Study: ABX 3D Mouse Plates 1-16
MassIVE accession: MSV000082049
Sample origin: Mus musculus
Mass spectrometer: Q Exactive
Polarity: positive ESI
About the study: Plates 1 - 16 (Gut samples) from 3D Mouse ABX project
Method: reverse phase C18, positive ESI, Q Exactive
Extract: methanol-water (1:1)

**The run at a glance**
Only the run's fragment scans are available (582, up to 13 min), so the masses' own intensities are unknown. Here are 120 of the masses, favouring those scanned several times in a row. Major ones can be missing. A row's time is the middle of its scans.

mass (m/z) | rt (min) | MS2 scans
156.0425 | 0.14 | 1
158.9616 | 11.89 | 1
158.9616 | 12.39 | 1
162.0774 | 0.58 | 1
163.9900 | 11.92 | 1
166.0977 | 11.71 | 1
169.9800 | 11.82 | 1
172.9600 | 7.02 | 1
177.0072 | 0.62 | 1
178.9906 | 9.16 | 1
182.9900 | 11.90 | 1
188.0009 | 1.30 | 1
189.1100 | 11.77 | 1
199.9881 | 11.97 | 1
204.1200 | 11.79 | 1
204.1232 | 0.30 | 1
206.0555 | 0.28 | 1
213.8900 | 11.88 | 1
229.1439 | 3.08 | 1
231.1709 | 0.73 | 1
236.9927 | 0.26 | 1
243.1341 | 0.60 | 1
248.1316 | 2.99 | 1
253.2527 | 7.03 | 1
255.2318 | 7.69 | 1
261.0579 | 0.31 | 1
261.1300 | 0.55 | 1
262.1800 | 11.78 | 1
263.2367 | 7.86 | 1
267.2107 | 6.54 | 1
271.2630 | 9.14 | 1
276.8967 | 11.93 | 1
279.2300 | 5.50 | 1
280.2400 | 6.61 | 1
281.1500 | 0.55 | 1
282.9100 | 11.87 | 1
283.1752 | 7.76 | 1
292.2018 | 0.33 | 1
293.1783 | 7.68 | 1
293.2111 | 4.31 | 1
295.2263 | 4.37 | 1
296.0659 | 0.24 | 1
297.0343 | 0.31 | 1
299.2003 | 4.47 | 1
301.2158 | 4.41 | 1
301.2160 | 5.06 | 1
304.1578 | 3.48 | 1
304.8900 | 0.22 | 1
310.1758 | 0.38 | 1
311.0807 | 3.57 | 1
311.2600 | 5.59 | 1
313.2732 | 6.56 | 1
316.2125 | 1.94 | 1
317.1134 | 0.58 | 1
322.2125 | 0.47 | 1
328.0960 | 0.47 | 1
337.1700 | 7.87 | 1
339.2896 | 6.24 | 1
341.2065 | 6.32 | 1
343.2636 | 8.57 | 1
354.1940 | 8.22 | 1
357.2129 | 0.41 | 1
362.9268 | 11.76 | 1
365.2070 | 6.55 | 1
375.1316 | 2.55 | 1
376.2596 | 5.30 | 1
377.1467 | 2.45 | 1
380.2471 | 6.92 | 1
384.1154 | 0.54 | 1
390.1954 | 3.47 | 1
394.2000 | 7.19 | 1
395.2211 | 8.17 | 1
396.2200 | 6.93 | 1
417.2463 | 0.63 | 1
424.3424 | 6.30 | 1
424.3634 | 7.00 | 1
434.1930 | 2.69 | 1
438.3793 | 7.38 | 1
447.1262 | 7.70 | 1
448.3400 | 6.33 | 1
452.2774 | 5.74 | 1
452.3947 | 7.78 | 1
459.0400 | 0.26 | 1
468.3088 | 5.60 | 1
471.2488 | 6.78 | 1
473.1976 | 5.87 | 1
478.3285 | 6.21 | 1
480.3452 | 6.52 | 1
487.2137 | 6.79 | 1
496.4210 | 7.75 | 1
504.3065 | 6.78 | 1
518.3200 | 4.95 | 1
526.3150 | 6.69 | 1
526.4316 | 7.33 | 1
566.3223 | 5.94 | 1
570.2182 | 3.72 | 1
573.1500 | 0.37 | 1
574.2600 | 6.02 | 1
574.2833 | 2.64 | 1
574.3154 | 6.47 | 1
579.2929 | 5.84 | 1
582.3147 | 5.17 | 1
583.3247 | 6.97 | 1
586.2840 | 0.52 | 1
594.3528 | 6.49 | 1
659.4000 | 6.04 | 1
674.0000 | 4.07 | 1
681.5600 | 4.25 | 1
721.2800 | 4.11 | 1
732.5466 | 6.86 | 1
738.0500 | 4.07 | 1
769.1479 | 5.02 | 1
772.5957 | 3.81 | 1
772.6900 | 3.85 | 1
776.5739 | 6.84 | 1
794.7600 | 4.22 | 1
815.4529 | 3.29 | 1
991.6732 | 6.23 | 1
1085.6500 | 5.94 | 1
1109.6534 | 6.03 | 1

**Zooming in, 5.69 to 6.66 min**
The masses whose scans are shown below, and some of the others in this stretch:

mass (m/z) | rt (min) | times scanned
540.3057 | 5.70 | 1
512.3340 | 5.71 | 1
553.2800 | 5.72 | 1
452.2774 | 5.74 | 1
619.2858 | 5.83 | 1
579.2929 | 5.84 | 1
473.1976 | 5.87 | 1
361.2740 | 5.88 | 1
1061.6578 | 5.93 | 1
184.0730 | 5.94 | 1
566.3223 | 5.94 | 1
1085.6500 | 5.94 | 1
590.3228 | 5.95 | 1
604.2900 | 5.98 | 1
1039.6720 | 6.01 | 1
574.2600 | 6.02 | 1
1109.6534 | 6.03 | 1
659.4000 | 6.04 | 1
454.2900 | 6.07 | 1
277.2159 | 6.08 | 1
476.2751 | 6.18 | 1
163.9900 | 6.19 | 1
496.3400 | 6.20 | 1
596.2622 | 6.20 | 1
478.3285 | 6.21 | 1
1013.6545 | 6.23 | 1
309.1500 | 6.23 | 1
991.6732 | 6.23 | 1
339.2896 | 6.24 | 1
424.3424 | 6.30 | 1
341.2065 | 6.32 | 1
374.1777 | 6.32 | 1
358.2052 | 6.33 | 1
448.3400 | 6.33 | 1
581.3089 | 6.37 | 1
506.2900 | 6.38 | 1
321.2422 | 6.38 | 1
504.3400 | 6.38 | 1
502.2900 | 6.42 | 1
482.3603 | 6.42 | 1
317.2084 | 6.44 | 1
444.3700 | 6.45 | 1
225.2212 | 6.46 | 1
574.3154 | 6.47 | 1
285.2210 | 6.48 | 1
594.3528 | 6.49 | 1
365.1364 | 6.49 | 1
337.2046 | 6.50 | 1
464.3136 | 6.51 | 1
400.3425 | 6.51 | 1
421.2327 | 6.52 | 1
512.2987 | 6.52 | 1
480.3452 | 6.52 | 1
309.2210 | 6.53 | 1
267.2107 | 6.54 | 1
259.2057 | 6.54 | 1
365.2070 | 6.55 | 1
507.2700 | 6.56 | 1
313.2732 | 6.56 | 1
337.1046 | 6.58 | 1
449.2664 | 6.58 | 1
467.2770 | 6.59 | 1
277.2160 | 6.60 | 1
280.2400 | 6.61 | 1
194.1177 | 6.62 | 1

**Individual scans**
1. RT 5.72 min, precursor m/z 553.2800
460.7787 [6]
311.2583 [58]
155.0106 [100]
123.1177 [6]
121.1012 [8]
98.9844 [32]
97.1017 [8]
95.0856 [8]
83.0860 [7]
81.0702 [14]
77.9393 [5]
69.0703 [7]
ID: A weak lead: LPI 16:1, C25H47O12P, [M+H-H2O]+.
Peak assignments:
311.2583 = C19H35O3+
155.0106 = C3H8O5P+
123.1177 = C9H15+
121.1012 = C9H13+
98.9844 = H4O4P+
97.1017 = C7H13+
95.0856 = C7H11+
83.0860 = C6H11+
81.0702 = C6H9+
69.0703 = C5H9+

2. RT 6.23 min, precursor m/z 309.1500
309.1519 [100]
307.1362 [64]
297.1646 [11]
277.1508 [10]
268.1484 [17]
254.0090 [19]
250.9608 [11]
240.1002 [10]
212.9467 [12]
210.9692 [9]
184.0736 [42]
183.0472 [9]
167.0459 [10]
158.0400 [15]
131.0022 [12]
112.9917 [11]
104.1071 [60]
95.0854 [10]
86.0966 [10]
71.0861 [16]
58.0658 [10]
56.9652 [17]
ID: Fragments with one fitting formula: 104.1071 C5H14NO+, 95.0854 C7H11+, 86.0966 C5H12N+, 71.0861 C5H11+, 58.0658 C3H8N+.

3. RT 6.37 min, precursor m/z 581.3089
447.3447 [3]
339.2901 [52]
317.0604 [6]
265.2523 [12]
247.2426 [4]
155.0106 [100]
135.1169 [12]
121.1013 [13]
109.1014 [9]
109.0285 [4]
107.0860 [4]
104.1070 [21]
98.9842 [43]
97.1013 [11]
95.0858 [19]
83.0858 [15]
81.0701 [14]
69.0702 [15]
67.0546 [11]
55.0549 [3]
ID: A weak lead: LPI 18:1, C27H51O12P, [M+H-H2O]+.
Peak assignments:
339.2901 = C21H39O3+
265.2523 = C18H33O+
155.0106 = C3H8O5P+
135.1169 = C10H15+
121.1013 = C9H13+
109.1014 = C8H13+
98.9842 = H4O4P+
97.1013 = C7H13+
95.0858 = C7H11+
83.0858 = C6H11+
81.0701 = C6H9+
69.0702 = C5H9+
67.0546 = C5H7+

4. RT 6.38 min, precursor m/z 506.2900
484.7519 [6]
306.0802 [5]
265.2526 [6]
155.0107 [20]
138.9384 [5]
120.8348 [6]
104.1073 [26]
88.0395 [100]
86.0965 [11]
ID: A weak lead: LPS O-18:3, C24H44NO8P, [M+H]+.
Peak assignments:
265.2526 = C18H33O+
155.0107 = C3H8O5P+
104.1073 = C5H14NO+
88.0395 = C3H6NO2+
86.0965 = C5H12N+

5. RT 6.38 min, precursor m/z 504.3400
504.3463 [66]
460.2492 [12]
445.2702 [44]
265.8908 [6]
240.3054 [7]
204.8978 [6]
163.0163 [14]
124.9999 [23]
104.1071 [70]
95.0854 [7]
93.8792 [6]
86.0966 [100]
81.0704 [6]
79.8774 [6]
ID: A weak lead: LPC O-16:0, C24H52NO6P, [M+Na]+.
Peak assignments:
504.3463 = precursor
445.2702 = C21H43NaO6P+ (C3H9N lost)
104.1071 = C5H14NO+
95.0854 = C7H11+
86.0966 = C5H12N+
81.0704 = C6H9+

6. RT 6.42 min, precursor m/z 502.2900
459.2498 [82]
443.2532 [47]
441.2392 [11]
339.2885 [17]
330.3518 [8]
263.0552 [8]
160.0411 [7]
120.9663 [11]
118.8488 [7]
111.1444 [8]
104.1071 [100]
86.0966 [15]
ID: Probably LPE 18:1, C23H46NO7P, as [M+Na]+.
Peak assignments:
459.2498 = C21H41NaO7P+ (C2H5N lost)
443.2532 = C21H41NaO6P+ (C2H5NO lost)
441.2392 = C21H39NaO6P+ (C2H7NO lost)
104.1071 = C5H14NO+
86.0966 = C5H12N+

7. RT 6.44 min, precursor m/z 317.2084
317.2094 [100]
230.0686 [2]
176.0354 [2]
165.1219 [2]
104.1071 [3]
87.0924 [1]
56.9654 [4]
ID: The ion is C18H30NaO3+. Another ion of the same compound would help confirm this.

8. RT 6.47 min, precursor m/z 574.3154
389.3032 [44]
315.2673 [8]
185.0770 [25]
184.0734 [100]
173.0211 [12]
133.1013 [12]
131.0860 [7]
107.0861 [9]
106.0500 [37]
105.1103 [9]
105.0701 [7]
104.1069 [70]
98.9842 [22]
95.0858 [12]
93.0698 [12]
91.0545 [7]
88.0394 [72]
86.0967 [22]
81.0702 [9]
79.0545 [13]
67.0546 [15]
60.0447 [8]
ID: Probably LPS 22:4, C28H48NO9P, as [M+H]+.
Peak assignments:
184.0734 = C5H15NO4P+
173.0211 = C3H10O6P+
133.1013 = C10H13+
131.0860 = C10H11+
107.0861 = C8H11+
106.0500 = C3H8NO3+
105.0701 = C8H9+
104.1069 = C5H14NO+
98.9842 = H4O4P+
95.0858 = C7H11+
93.0698 = C7H9+
91.0545 = C7H7+
88.0394 = C3H6NO2+
86.0967 = C5H12N+
81.0702 = C6H9+
79.0545 = C6H7+
67.0546 = C5H7+
60.0447 = C2H6NO+

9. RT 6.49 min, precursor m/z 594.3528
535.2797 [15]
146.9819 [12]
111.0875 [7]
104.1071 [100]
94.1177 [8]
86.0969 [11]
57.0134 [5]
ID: A weak lead: LPC 22:4, C30H54NO7P, [M+Na]+.
Peak assignments:
535.2797 = C27H45NaO7P+ (C3H9N lost)
146.9819 = C2H5NaO4P+
104.1071 = C5H14NO+
86.0969 = C5H12N+

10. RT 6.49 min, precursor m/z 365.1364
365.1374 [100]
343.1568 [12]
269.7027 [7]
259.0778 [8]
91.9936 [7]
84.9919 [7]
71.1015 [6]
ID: Tentative composition C20H22NaO5+. A better scan would help confirm this.

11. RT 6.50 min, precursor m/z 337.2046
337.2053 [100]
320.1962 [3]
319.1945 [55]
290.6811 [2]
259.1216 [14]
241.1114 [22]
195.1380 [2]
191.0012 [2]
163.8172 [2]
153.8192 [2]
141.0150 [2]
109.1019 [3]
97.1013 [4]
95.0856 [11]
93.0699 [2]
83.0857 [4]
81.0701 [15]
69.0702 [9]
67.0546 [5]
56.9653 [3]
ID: Mass differences fit H2O to 319.1945. Fragments with one fitting formula: 109.1019 C8H13+, 97.1013 C7H13+, 95.0856 C7H11+, 83.0857 C6H11+, 81.0701 C6H9+, 69.0702 C5H9+, 67.0546 C5H7+. Candidate ion formulas, none certain: C19H30ClN2O+ 0.35; C16H33O5S+ 0.26.

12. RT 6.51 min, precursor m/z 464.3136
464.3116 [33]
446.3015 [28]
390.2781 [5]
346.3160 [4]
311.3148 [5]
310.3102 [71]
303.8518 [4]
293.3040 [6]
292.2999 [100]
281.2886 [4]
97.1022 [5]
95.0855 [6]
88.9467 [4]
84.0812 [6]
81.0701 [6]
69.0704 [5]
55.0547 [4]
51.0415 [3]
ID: Likely formula C23H46NO6P ([M+H]+, ion C23H47NO6P+). Class: Glycerophospholipids.
Possible structures for C23H46NO6P [M+H]+ (probability):
CCCCCC=CCC=CCCCCCCCCNCCOP(=O)(O)OCC(O)CO (in silico): 13%
none of these: 87%
Peak assignments:
464.3116 = precursor
390.2781 = C20H41NO4P+ (C3H6O2 lost)
310.3102 = C20H40NO+ (C3H7O5P lost)
292.2999 = C20H38N+ (C3H9O6P lost)
97.1022 = C7H13+
95.0855 = C7H11+
84.0812 = C5H10N+
81.0701 = C6H9+
69.0704 = C5H9+

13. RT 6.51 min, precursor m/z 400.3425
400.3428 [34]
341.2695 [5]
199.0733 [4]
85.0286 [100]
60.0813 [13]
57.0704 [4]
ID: The ion is C23H46NO4+.
Peak assignments:
400.3428 = precursor
341.2695 = C20H37O4+ (C3H9N lost)
85.0286 = C4H5O2+
60.0813 = C3H10N+

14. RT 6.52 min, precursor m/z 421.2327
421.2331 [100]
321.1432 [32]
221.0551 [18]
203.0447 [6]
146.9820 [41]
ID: Likely formula C18H39O7P ([M+Na]+, ion C18H39NaO7P+). Class: Organic phosphoric acids and derivatives.
Possible structures for C18H39O7P [M+Na]+ (probability):
Tri(butoxyethyl)phosphate, CCCCOCCOP(=O)(OCCOCCCC)OCCOCCCC: 17%
none of these: 83%
Peak assignments:
421.2331 = precursor
321.1432 = C12H27NaO6P+ (C6H12O lost)
221.0551 = C6H15NaO5P+
203.0447 = C6H13NaO4P+
146.9820 = C2H5NaO4P+

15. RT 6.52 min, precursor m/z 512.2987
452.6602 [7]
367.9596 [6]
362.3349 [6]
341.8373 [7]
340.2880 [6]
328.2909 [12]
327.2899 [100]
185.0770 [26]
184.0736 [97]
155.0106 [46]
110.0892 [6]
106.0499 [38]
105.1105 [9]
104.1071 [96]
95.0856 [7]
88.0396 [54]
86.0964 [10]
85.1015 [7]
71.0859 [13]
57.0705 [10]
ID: A weak lead: LPS 17:0, C23H46NO9P, [M+H]+.
Peak assignments:
327.2899 = C20H39O3+ (C3H8NO6P lost)
184.0736 = C5H15NO4P+
155.0106 = C3H8O5P+
106.0499 = C3H8NO3+
104.1071 = C5H14NO+
95.0856 = C7H11+
88.0396 = C3H6NO2+
86.0964 = C5H12N+
85.1015 = C6H13+
71.0859 = C5H11+
57.0705 = C4H9+

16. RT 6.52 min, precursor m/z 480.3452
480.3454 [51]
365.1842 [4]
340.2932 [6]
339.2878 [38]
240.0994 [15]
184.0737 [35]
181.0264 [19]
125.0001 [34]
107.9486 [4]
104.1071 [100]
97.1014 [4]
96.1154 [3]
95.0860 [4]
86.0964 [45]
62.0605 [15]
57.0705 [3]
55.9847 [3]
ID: Likely formula C24H50NO6P ([M+H]+, ion C24H51NO6P+). Class: Glycerophospholipids.
Peak assignments:
480.3454 = precursor
240.0994 = C8H19NO5P+
184.0737 = C5H15NO4P+
181.0264 = C5H10O5P+
125.0001 = C2H6O4P+
104.1071 = C5H14NO+
97.1014 = C7H13+
86.0964 = C5H12N+
62.0605 = C2H8NO+

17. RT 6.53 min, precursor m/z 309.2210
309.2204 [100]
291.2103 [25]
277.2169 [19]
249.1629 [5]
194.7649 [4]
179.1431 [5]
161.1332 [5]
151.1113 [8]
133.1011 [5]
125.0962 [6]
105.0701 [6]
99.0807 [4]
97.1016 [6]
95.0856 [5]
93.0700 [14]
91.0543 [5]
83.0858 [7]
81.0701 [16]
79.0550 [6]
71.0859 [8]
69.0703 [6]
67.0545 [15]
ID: The ion is C22H29O+. A better scan would help confirm this.
Possible structures for C22H28O [M+H]+ (probability):
CCc1cccc(-c2ccc(CO)cc2C2CCCC2(C)C)c1: 10%
none of these: 90%
Peak assignments:
309.2204 = precursor
291.2103 = C22H27+ (H2O lost)
179.1431 = C12H19O+ (C10H10 lost)
161.1332 = C12H17+ (C10H12O lost)
151.1113 = C10H15O+ (C12H14 lost)
133.1011 = C10H13+ (C12H16O lost)
125.0962 = C8H13O+ (C14H16 lost)
105.0701 = C8H9+
99.0807 = C6H11O+
97.1016 = C7H13+
95.0856 = C7H11+
93.0700 = C7H9+
91.0543 = C7H7+
83.0858 = C6H11+
81.0701 = C6H9+
79.0550 = C6H7+
71.0859 = C5H11+
69.0703 = C5H9+
67.0545 = C5H7+

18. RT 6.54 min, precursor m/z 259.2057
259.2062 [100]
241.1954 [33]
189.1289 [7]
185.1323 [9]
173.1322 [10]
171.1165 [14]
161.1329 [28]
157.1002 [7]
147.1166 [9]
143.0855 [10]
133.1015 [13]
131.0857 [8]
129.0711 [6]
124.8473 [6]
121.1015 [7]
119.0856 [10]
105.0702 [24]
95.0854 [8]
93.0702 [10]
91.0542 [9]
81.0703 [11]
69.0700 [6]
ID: The ion is C18H27O+.
Peak assignments:
259.2062 = precursor
241.1954 = C18H25+ (H2O lost)
185.1323 = C14H17+ (C4H10O lost)
173.1322 = C13H17+ (C5H10O lost)
171.1165 = C13H15+ (C5H12O lost)
161.1329 = C12H17+ (C6H10O lost)
147.1166 = C11H15+ (C7H12O lost)
143.0855 = C11H11+ (C7H16O lost)
133.1015 = C10H13+ (C8H14O lost)
131.0857 = C10H11+ (C8H16O lost)
129.0711 = C10H9+ (C8H18O lost)
121.1015 = C9H13+ (C9H14O lost)
119.0856 = C9H11+ (C9H16O lost)
105.0702 = C8H9+ (C10H18O lost)
95.0854 = C7H11+ (C11H16O lost)
93.0702 = C7H9+ (C11H18O lost)
91.0542 = C7H7+ (C11H20O lost)
81.0703 = C6H9+ (C12H18O lost)
69.0700 = C5H9+ (C13H18O lost)

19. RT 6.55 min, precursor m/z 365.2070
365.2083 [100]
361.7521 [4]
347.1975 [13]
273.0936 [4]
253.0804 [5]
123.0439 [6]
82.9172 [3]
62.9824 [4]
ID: Tentative composition C19H29N2O5+.

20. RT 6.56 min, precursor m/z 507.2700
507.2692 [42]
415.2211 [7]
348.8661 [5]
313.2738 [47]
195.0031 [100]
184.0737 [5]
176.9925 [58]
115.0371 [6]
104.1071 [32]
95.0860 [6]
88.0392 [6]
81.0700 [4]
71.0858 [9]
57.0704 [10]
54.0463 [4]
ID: [M+Na]+ of LPG 16:0, C22H45O9P.
Peak assignments:
507.2692 = precursor
415.2211 = C19H37NaO6P+ (C3H8O3 lost)
313.2738 = C19H37O3+ (C3H8NaO6P lost)
195.0031 = C3H9NaO6P+
176.9925 = C3H7NaO5P+
115.0371 = C3H8NaO3+
95.0860 = C7H11+
81.0700 = C6H9+
71.0858 = C5H11+
57.0704 = C4H9+

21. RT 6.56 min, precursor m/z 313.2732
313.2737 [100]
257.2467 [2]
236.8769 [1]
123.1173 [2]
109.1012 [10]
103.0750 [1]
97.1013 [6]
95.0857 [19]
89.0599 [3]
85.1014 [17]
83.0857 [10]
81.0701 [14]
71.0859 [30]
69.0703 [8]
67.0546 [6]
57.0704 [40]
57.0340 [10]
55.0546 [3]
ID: The ion is C19H37O3+. Class: Glycerolipids. May be an in-source fragment.
Peak assignments:
313.2737 = precursor
123.1173 = C9H15+ (C10H22O3 lost)
109.1012 = C8H13+
97.1013 = C7H13+
95.0857 = C7H11+
85.1014 = C6H13+
83.0857 = C6H11+
81.0701 = C6H9+
71.0859 = C5H11+
69.0703 = C5H9+
67.0546 = C5H7+
57.0704 = C4H9+
57.0340 = C3H5O+
55.0546 = C4H7+

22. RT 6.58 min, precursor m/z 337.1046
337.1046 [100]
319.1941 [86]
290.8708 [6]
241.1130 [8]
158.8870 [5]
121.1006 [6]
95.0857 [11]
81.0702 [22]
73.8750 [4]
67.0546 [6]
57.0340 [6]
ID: Likely formula C18H18O5 ([M+Na]+, ion C18H18NaO5+).

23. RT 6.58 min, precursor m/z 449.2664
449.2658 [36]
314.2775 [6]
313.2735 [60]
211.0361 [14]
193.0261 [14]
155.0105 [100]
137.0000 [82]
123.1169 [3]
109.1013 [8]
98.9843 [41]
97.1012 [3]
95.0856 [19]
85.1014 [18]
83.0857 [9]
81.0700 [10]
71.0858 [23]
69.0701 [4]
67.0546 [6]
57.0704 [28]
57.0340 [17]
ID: Likely formula C22H41O7P ([M+H]+, ion C22H42O7P+). Another ion of the same compound would help confirm this.
Peak assignments:
449.2658 = precursor
313.2735 = C19H37O3+ (C3H5O4P lost)
211.0361 = C6H12O6P+
193.0261 = C6H10O5P+
155.0105 = C3H8O5P+
137.0000 = C3H6O4P+
109.1013 = C8H13+
98.9843 = H4O4P+
95.0856 = C7H11+
85.1014 = C6H13+
83.0857 = C6H11+
81.0700 = C6H9+
71.0858 = C5H11+
67.0546 = C5H7+
57.0704 = C4H9+
57.0340 = C3H5O+

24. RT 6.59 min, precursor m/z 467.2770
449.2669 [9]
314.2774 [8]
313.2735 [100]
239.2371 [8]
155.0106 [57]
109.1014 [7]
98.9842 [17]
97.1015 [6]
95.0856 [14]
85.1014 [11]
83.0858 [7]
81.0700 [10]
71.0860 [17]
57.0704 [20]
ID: Tentative composition C22H44O8P+.
Peak assignments:
449.2669 = C22H42O7P+ (H2O lost)
313.2735 = C19H37O3+ (C3H7O5P lost)
239.2371 = C16H31O+
155.0106 = C3H8O5P+
109.1014 = C8H13+
98.9842 = H4O4P+
97.1015 = C7H13+
95.0856 = C7H11+
85.1014 = C6H13+
83.0858 = C6H11+
81.0700 = C6H9+
71.0860 = C5H11+
57.0704 = C4H9+

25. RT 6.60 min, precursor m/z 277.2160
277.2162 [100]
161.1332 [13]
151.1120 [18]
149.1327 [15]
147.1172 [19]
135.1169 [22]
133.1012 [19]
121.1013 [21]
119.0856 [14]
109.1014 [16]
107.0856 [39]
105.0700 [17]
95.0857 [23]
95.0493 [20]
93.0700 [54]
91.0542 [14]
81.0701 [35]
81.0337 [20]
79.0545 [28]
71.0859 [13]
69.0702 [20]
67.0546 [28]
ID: The ion is C18H29O2+.
Peak assignments:
277.2162 = precursor
161.1332 = C12H17+ (C6H12O2 lost)
151.1120 = C10H15O+ (C8H14O lost)
149.1327 = C11H17+ (C7H12O2 lost)
147.1172 = C11H15+ (C7H14O2 lost)
135.1169 = C10H15+ (C8H14O2 lost)
133.1012 = C10H13+ (C8H16O2 lost)
121.1013 = C9H13+ (C9H16O2 lost)
119.0856 = C9H11+ (C9H18O2 lost)
109.1014 = C8H13+ (C10H16O2 lost)
107.0856 = C8H11+ (C10H18O2 lost)
105.0700 = C8H9+ (C10H20O2 lost)
95.0857 = C7H11+ (C11H18O2 lost)
95.0493 = C6H7O+ (C12H22O lost)
93.0700 = C7H9+ (C11H20O2 lost)
91.0542 = C7H7+ (C11H22O2 lost)
81.0701 = C6H9+ (C12H20O2 lost)
81.0337 = C5H5O+ (C13H24O lost)
79.0545 = C6H7+ (C12H22O2 lost)
71.0859 = C5H11+
69.0702 = C5H9+
67.0546 = C5H7+

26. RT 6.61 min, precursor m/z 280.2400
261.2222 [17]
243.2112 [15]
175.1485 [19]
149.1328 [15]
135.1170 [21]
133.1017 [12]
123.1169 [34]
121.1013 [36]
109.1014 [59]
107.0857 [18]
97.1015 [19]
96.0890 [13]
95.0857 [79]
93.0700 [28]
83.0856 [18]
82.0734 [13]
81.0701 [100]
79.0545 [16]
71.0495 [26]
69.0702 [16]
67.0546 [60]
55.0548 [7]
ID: Fragments with one fitting formula: 149.1328 C11H17+, 135.1170 C10H15+, 133.1017 C10H13+, 123.1169 C9H15+, 121.1013 C9H13+, 109.1014 C8H13+, 107.0857 C8H11+, 97.1015 C7H13+, 95.0857 C7H11+, 93.0700 C7H9+, 83.0856 C6H11+, 81.0701 C6H9+, 79.0545 C6H7+, 71.0495 C4H7O+, 69.0702 C5H9+, 67.0546 C5H7+, 55.0548 C4H7+.

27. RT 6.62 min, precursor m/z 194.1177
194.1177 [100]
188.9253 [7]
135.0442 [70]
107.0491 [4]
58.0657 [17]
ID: Tentatively (4-carboxyphenyl)methyl-trimethylazanium, C[N+](C)(C)Cc1ccc(C(=O)O)cc1 (C11H16NO2, [M]+).
Possible structures for C11H16NO2 [M]+ (probability):
(4-carboxyphenyl)methyl-trimethylazanium, C[N+](C)(C)Cc1ccc(C(=O)O)cc1: 57%
(3-carboxyphenyl)methyl-trimethylazanium, C[N+](C)(C)Cc1cccc(C(=O)O)c1: 6%
none of these: 37%
Peak assignments:
194.1177 = precursor
135.0442 = C8H7O2+ (C3H9N lost)
107.0491 = C7H7O+ (C4H9NO lost)
58.0657 = C3H8N+ (C8H8O2 lost)

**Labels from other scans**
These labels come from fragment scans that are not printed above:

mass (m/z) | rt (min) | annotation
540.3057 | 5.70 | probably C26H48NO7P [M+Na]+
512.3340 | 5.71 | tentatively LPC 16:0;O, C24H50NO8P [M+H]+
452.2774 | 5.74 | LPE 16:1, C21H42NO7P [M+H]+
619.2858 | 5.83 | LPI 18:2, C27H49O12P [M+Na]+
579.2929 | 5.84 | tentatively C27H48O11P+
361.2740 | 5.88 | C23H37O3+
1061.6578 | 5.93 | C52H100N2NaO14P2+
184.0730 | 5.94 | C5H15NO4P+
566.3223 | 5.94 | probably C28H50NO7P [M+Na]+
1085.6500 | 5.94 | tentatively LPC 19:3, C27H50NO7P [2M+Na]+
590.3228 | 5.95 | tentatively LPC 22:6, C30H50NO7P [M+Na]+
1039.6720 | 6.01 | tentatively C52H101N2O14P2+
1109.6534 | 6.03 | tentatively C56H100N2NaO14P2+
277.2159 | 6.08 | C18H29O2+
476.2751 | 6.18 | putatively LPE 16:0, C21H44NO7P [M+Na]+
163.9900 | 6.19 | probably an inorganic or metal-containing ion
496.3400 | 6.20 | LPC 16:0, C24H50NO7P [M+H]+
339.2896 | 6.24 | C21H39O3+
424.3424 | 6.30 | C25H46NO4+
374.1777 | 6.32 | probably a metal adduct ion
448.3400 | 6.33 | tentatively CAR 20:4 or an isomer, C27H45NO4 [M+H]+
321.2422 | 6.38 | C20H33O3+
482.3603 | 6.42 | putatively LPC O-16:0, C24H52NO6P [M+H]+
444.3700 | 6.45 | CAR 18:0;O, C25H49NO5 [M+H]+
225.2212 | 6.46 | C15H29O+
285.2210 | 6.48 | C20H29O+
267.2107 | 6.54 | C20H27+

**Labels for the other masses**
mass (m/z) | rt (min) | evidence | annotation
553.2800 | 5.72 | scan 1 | tentatively LPI 16:1, C25H47O12P [M+H-H2O]+
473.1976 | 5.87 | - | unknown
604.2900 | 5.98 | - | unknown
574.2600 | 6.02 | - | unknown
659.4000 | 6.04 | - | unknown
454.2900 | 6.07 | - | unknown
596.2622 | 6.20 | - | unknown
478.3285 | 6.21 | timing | probably [M+H-H2O]+ of the molecule that gives 496.3400 (LPC 16:0)
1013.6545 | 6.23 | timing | probably [2M+Na]+ of the molecule that gives 496.3400 (LPC 16:0)
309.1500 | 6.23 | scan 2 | unknown
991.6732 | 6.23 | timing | probably [2M+H]+ of the molecule that gives 496.3400 (LPC 16:0)
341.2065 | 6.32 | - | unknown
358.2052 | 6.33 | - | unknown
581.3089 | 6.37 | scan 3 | tentatively LPI 18:1, C27H51O12P [M+H-H2O]+
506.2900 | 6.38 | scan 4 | tentatively LPS O-18:3, C24H44NO8P [M+H]+
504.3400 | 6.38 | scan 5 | tentatively LPC O-16:0, C24H52NO6P [M+Na]+
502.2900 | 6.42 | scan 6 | likely LPE 18:1, C23H46NO7P [M+Na]+
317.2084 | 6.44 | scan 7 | probably C18H30NaO3+
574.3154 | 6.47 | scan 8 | likely LPS 22:4, C28H48NO9P [M+H]+
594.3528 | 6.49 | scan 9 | tentatively LPC 22:4, C30H54NO7P [M+Na]+
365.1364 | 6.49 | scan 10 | tentatively C20H22NaO5+
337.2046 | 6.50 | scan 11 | unknown
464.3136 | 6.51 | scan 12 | probably C23H46NO6P [M+H]+
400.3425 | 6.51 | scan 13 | C23H46NO4+
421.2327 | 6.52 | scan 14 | probably C18H39O7P [M+Na]+
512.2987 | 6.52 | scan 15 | tentatively LPS 17:0, C23H46NO9P [M+H]+
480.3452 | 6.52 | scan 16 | probably C24H50NO6P [M+H]+
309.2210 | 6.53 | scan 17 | probably C22H29O+
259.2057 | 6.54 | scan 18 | C18H27O+
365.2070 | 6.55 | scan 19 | tentatively C19H29N2O5+
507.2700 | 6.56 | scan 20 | LPG 16:0, C22H45O9P [M+Na]+
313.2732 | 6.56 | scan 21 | C19H37O3+
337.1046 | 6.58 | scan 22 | probably C18H18O5 [M+Na]+
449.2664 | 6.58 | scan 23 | probably C22H41O7P [M+H]+
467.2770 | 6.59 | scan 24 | tentatively C22H44O8P+
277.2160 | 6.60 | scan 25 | C18H29O2+
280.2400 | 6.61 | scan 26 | unknown
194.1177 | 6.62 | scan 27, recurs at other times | tentatively (4-carboxyphenyl)methyl-trimethylazanium, C11H16NO2 [M]+, usually a lab contaminant (perhaps background, or a peak's tail)

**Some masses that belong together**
- At 6.20 min, 4 masses probably come from one molecule, LPC 16:0 (C24H50NO7P): 496.3400 [M+H]+, 478.3285 [M+H-H2O]+, 991.6732 [2M+H]+ and 1013.6545 [2M+Na]+.